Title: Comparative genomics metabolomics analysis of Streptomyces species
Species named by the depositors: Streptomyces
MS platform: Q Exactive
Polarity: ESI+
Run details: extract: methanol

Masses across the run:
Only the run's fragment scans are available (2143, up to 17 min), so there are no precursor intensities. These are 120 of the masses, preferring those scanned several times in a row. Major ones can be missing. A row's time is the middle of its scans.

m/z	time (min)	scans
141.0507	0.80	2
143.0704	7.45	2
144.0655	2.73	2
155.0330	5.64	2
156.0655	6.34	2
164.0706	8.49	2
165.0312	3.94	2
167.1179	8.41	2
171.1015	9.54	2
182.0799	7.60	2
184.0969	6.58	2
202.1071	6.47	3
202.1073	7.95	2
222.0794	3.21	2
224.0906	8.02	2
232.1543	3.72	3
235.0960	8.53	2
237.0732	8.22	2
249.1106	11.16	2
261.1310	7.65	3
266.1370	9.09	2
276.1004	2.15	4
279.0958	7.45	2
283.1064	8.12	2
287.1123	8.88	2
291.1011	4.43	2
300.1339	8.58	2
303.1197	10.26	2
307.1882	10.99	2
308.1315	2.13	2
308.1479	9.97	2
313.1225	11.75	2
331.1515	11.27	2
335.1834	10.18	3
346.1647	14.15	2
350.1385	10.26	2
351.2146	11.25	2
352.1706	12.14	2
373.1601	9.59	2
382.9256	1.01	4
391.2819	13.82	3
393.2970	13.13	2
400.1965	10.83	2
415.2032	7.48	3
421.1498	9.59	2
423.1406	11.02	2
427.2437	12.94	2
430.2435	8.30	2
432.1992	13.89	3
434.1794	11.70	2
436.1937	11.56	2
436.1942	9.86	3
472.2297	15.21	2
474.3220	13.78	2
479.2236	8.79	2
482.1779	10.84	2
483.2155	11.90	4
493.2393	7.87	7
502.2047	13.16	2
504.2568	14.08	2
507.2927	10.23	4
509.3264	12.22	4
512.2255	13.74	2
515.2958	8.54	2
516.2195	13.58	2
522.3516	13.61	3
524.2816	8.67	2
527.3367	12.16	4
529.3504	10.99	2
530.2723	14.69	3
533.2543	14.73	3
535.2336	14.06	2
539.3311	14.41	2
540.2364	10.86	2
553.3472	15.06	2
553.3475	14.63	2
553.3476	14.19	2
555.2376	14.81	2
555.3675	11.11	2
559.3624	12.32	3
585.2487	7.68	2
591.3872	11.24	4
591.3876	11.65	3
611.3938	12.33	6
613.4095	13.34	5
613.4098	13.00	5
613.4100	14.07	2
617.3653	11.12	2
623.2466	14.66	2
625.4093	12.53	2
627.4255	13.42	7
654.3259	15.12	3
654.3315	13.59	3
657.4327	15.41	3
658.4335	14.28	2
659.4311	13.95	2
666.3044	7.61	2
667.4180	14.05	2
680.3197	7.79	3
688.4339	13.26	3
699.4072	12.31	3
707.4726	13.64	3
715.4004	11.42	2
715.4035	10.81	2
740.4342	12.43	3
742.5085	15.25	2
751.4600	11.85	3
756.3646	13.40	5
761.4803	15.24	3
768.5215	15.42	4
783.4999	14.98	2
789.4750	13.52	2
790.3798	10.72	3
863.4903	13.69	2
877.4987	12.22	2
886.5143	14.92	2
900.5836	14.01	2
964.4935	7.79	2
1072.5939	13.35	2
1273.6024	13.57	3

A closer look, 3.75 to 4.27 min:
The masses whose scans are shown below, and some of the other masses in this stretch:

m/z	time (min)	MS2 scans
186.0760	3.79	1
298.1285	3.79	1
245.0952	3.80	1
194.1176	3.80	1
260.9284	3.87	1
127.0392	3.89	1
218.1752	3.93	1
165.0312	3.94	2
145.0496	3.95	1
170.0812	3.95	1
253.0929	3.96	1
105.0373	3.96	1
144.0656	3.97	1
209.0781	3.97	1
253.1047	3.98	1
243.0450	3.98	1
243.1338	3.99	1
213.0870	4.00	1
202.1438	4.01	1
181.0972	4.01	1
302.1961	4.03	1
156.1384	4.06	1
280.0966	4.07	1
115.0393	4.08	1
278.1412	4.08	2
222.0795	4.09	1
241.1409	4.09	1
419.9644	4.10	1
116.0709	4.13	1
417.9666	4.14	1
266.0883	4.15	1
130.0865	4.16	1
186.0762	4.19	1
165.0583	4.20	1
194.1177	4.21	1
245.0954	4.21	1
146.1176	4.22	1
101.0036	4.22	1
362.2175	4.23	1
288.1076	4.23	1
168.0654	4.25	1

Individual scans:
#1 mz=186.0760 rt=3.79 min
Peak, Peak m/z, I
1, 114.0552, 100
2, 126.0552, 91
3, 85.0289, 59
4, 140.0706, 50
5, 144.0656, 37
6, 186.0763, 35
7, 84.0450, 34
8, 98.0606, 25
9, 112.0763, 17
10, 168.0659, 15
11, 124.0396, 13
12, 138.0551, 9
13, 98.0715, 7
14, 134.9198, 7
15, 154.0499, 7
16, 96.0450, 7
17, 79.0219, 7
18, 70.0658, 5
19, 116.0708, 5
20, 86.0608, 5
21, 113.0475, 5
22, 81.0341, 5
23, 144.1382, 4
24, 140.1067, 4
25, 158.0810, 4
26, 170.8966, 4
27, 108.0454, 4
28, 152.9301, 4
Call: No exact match. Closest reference: a known compound, CC(=O)OCC(NC(C)C(=O)O)C(=O)O ([M+H]+ 220.0816), shifted by -34.0055 (-H2O2). 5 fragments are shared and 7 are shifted. That gives C8H11NO4 ([M+H]+). Treat the relationship as a lead only.
Assigned peaks: 70.0658 = C4H8N+; 84.0450 = C4H6NO+; 86.0608 = C4H8NO+; 98.0606 = C5H8NO+ loss of C3H4O3; 108.0454 = C6H6NO+ loss of C2H6O3; 114.0552 = C5H8NO2+ loss of C3H4O2; 126.0552 = C6H8NO2+ loss of C2H4O2; 140.0706 = C7H10NO2+ loss of CH2O2; 144.0656 = C6H10NO3+ loss of C2H2O; 168.0659 = C8H10NO3+ loss of H2O; 186.0763 = C8H12NO4+ (precursor)

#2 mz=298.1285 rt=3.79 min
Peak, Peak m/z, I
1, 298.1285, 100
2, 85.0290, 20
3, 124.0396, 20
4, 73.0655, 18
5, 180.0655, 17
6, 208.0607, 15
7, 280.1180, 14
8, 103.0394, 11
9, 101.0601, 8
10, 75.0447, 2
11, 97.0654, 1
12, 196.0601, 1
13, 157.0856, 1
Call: Composition C14H20NO6+; not identified further. Confidence 0.99.
Assigned peaks: 73.0655 = C4H9O+; 75.0447 = C3H7O2+; 85.0290 = C4H5O2+; 97.0654 = C6H9O+; 101.0601 = C5H9O2+; 103.0394 = C4H7O3+; 124.0396 = C6H6NO2+; 157.0856 = C8H13O3+; 180.0655 = C9H10NO3+; 196.0601 = C9H10NO4+; 208.0607 = C10H10NO4+ loss of C4H10O2; 280.1180 = C14H18NO5+ loss of H2O; 298.1285 = C14H20NO6+ (precursor)

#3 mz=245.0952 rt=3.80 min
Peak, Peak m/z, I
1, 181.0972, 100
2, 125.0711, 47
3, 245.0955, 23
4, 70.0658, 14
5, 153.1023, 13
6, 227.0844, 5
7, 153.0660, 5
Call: Likely formula C10H16N2O3S ([M+H]+, ion C10H17N2O3S+). Confidence 0.95.
Assigned peaks: 70.0658 = C4H8N+; 125.0711 = C6H9N2O+; 153.0660 = C7H9N2O2+ loss of C3H8OS; 153.1023 = C8H13N2O+ loss of C2H4O2S; 181.0972 = C9H13N2O2+ loss of CH4OS; 245.0955 = C10H17N2O3S+ (precursor)
Chance of each structure for C10H16N2O3S [M+H]+: Cyclo(L-Pro-OMet), C[S+]([O-])CCC1NC(=O)C2CCCN2C1=O: 0.49; none of these: 0.51

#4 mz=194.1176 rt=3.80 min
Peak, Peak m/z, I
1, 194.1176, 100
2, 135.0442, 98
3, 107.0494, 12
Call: Composition C11H16NO2+; not identified further. Confidence 1.00.
Assigned peaks: 107.0494 = C7H7O+ loss of C4H9NO; 135.0442 = C8H7O2+ loss of C3H9N; 194.1176 = C11H16NO2+ (precursor)

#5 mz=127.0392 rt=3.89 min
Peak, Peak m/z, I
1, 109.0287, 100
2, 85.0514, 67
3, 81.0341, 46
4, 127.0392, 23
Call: Composition C6H7O3+; not identified further. Confidence 1.00. Likely class: Phenols.
Assigned peaks: 81.0341 = C5H5O+ loss of CH2O2; 109.0287 = C6H5O2+ loss of H2O; 127.0392 = C6H7O3+ (precursor)

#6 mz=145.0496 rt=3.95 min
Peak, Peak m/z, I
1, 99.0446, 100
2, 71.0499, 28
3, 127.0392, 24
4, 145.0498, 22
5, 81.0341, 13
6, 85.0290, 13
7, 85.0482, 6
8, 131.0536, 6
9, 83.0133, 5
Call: Composition C6H9O4+; not identified further. Confidence 1.00.
Assigned peaks: 71.0499 = C4H7O+ loss of C2H2O3; 81.0341 = C5H5O+ loss of CH2O2 + H2O; 83.0133 = C4H3O2+ loss of C2H6O2; 85.0290 = C4H5O2+ loss of C2H4O2; 99.0446 = C5H7O2+ loss of CH2O2; 127.0392 = C6H7O3+ loss of H2O; 145.0498 = C6H9O4+ (precursor)

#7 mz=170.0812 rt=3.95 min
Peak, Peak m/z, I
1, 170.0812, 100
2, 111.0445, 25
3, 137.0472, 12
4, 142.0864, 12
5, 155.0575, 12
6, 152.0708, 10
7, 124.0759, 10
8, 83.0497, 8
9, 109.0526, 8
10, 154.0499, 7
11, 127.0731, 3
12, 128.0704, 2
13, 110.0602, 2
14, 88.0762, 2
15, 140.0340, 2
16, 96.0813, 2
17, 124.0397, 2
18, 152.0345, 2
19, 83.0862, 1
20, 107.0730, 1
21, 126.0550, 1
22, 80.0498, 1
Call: Likely formula C8H11NO3 ([M+H]+, ion C8H12NO3+). Confidence 0.86.
Assigned peaks: 80.0498 = C5H6N+ loss of C3H6O3; 83.0497 = C5H7O+ loss of C3H5NO2; 83.0862 = C6H11+ loss of C2HNO3; 88.0762 = C4H10NO+ loss of C4H2O2; 96.0813 = C6H10N+ loss of C2H2O3; 109.0526 = C6H7NO+•; 110.0602 = C6H8NO+ loss of C2H4O2; 111.0445 = C6H7O2+ loss of C2H5NO; 124.0397 = C6H6NO2+ loss of C2H6O; 124.0759 = C7H10NO+ loss of CH2O2; 126.0550 = C6H8NO2+ loss of C2H4O; 128.0704 = C6H10NO2+ loss of C2H2O; 137.0472 = C7H7NO2+•; 140.0340 = C6H6NO3+ loss of C2H6; 142.0864 = C7H12NO2+ loss of CO; 152.0708 = C8H10NO2+ loss of H2O; 154.0499 = C7H8NO3+ loss of CH4; 155.0575 = C7H9NO3+•; 170.0812 = C8H12NO3+ (precursor)

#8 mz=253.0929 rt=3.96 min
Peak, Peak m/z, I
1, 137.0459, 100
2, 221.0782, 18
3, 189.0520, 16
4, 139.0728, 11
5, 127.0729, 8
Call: Likely formula C10H12N4O4 ([M+H]+, ion C10H13N4O4+). Confidence 1.00.
Assigned peaks: 137.0459 = C5H5N4O+

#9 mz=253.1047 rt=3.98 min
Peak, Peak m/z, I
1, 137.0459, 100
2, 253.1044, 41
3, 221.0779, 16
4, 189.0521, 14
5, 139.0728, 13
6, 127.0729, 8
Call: Best ion formula, uncertain: C9H13N6O3+. Confidence 0.51.
Assigned peaks: 137.0459 = C5H5N4O+; 189.0521 = C7H5N6O+; 221.0779 = C8H9N6O2+ loss of CH4O; 253.1044 = C9H13N6O3+ (precursor)

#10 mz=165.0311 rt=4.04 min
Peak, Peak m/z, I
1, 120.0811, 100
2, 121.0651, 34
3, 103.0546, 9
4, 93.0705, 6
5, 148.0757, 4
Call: No confident match or formula.

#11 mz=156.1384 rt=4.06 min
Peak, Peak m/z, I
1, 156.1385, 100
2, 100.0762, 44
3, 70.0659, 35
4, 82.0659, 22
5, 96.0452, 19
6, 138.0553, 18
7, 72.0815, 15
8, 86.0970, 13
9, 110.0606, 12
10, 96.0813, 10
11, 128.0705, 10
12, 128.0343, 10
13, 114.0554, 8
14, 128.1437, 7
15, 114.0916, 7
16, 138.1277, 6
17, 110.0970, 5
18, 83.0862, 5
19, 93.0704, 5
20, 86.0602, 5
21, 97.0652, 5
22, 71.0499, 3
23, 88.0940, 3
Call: Composition C9H18NO+; not identified further. Confidence 0.99.
Assigned peaks: 70.0659 = C4H8N+ loss of C5H10O; 71.0499 = C4H7O+ loss of C5H11N; 72.0815 = C4H10N+ loss of C5H8O; 82.0659 = C5H8N+ loss of C4H10O; 83.0862 = C6H11+ loss of C3H7NO; 86.0602 = C4H8NO+ loss of C5H10; 86.0970 = C5H12N+ loss of C4H6O; 93.0704 = C7H9+; 96.0813 = C6H10N+ loss of C3H8O; 97.0652 = C6H9O+ loss of C3H9N; 100.0762 = C5H10NO+ loss of C4H8; 110.0970 = C7H12N+ loss of C2H6O; 114.0916 = C6H12NO+ loss of C3H6; 128.1437 = C8H18N+ loss of CO; 138.1277 = C9H16N+ loss of H2O; 156.1385 = C9H18NO+ (precursor)

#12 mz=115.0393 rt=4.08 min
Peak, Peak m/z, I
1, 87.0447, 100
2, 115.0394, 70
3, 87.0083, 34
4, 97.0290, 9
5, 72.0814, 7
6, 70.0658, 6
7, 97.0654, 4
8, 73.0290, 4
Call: Composition C5H7O3+; not identified further. Confidence 1.00.
Assigned peaks: 73.0290 = C3H5O2+ loss of C2H2O; 87.0083 = C3H3O3+ loss of C2H4; 87.0447 = C4H7O2+ loss of CO; 97.0290 = C5H5O2+ loss of H2O; 115.0394 = C5H7O3+ (precursor)

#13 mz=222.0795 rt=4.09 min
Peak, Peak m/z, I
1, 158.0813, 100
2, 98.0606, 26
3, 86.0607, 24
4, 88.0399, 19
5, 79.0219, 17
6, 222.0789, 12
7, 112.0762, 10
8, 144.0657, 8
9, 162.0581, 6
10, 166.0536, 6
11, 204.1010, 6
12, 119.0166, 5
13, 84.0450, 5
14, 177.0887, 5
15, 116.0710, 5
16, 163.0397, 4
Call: Likely formula C8H15NO4S ([M+H]+, ion C8H16NO4S+). Confidence 0.75.
Assigned peaks: 79.0219 = C2H7OS+; 84.0450 = C4H6NO+; 86.0607 = C4H8NO+; 88.0399 = C3H6NO2+; 98.0606 = C5H8NO+; 112.0762 = C6H10NO+; 116.0710 = C5H10NO2+; 119.0166 = C4H7O2S+; 144.0657 = C6H10NO3+ loss of C2H6OS; 158.0813 = C7H12NO3+ loss of CH4OS; 162.0581 = C6H12NO2S+ loss of C2H4O2; 166.0536 = C5H12NO3S+ loss of C3H4O; 222.0789 = C8H16NO4S+ (precursor)

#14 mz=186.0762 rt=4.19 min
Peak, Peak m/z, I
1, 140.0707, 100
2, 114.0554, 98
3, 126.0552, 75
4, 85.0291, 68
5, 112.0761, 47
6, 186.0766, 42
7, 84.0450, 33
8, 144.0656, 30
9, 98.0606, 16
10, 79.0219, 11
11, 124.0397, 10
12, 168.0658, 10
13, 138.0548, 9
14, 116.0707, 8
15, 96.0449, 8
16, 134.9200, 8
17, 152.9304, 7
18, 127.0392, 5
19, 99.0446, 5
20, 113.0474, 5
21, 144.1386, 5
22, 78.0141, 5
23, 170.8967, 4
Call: Composition C8H12NO4+; not identified further. Confidence 1.00.
Assigned peaks: 84.0450 = C4H6NO+; 85.0291 = C4H5O2+; 96.0449 = C5H6NO+ loss of C3H6O3; 98.0606 = C5H8NO+ loss of C3H4O3; 99.0446 = C5H7O2+ loss of C3H5NO2; 112.0761 = C6H10NO+ loss of C2H2O3; 114.0554 = C5H8NO2+ loss of C3H4O2; 116.0707 = C5H10NO2+ loss of C3H2O2; 124.0397 = C6H6NO2+ loss of C2H6O2; 126.0552 = C6H8NO2+ loss of C2H4O2; 127.0392 = C6H7O3+ loss of C2H5NO; 138.0548 = C7H8NO2+ loss of CH4O2; 140.0707 = C7H10NO2+ loss of CH2O2; 144.0656 = C6H10NO3+ loss of C2H2O; 168.0658 = C8H10NO3+ loss of H2O; 186.0766 = C8H12NO4+ (precursor)

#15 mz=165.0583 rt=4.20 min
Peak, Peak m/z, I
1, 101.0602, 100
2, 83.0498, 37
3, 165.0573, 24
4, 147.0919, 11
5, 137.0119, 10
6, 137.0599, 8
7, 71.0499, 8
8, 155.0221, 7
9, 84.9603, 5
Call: Best ion formula, uncertain: C6H13O3S+. Confidence 0.51.
Assigned peaks: 71.0499 = C4H7O+ loss of C2H6O2S; 83.0498 = C5H7O+; 101.0602 = C5H9O2+ loss of CH4OS; 165.0573 = C6H13O3S+ (precursor)

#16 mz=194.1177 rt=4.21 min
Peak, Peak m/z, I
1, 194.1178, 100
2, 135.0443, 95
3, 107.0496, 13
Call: Composition C11H16NO2+; not identified further. Confidence 1.00.
Assigned peaks: 107.0496 = C7H7O+ loss of C4H9NO; 135.0443 = C8H7O2+ loss of C3H9N; 194.1178 = C11H16NO2+ (precursor)

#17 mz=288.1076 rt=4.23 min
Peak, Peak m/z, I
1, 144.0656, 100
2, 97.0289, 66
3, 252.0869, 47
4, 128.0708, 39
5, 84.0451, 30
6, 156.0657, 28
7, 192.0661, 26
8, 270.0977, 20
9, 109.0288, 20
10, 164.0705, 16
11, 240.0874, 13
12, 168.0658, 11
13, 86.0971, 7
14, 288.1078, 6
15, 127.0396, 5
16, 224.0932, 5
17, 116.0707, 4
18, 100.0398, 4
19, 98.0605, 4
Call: Composition C12H18NO7+; not identified further. Confidence 1.00.
Assigned peaks: 84.0451 = C4H6NO+; 86.0971 = C5H12N+; 97.0289 = C5H5O2+; 98.0605 = C5H8NO+; 100.0398 = C4H6NO2+; 109.0288 = C6H5O2+; 116.0707 = C5H10NO2+; 127.0396 = C6H7O3+; 128.0708 = C6H10NO2+; 144.0656 = C6H10NO3+; 156.0657 = C7H10NO3+; 164.0705 = C9H10NO2+; 168.0658 = C8H10NO3+; 192.0661 = C10H10NO3+; 224.0932 = C11H14NO4+ loss of CH2O2 + H2O; 240.0874 = C11H14NO5+ loss of CH4O2; 252.0869 = C12H14NO5+ loss of 2 H2O; 270.0977 = C12H16NO6+ loss of H2O; 288.1078 = C12H18NO7+ (precursor)

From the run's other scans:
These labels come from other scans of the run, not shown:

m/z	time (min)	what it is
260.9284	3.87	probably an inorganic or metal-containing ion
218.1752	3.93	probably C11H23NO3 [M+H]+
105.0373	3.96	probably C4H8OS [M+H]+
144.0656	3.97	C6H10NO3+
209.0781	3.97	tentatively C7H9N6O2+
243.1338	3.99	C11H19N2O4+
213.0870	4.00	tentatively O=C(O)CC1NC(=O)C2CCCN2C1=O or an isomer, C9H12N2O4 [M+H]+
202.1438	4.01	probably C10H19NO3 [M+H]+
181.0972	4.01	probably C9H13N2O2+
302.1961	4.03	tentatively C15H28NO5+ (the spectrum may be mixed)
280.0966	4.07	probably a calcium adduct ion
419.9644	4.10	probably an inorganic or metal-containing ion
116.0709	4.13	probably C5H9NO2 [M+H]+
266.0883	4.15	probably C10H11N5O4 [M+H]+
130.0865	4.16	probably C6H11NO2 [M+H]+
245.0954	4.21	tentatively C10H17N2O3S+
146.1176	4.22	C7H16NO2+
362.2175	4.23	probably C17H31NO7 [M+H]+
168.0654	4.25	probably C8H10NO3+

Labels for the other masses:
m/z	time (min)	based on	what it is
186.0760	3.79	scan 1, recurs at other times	probably C8H11NO4 [M+H]+ (perhaps background, or a peak's tail)
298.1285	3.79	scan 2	C14H20NO6+
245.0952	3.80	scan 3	probably C10H16N2O3S [M+H]+
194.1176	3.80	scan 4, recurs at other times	C11H16NO2+ (perhaps background, or a peak's tail)
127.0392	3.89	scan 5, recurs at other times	C6H7O3+ (perhaps background, or a peak's tail)
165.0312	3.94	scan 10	not assigned
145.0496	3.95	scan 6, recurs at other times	C6H9O4+ (perhaps background, or a peak's tail)
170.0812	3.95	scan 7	probably C8H11NO3 [M+H]+
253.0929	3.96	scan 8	probably C10H12N4O4 [M+H]+
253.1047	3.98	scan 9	tentatively C9H13N6O3+
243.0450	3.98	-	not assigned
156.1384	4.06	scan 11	C9H18NO+
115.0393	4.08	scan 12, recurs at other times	C5H7O3+ (perhaps background, or a peak's tail)
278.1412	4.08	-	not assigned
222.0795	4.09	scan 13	probably C8H15NO4S [M+H]+
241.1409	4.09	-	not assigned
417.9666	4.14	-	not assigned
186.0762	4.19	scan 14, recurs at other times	C8H12NO4+ (perhaps background, or a peak's tail)
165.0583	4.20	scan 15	tentatively C6H13O3S+
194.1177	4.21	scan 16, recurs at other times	C11H16NO2+ (perhaps background, or a peak's tail)
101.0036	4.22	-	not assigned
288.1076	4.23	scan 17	C12H18NO7+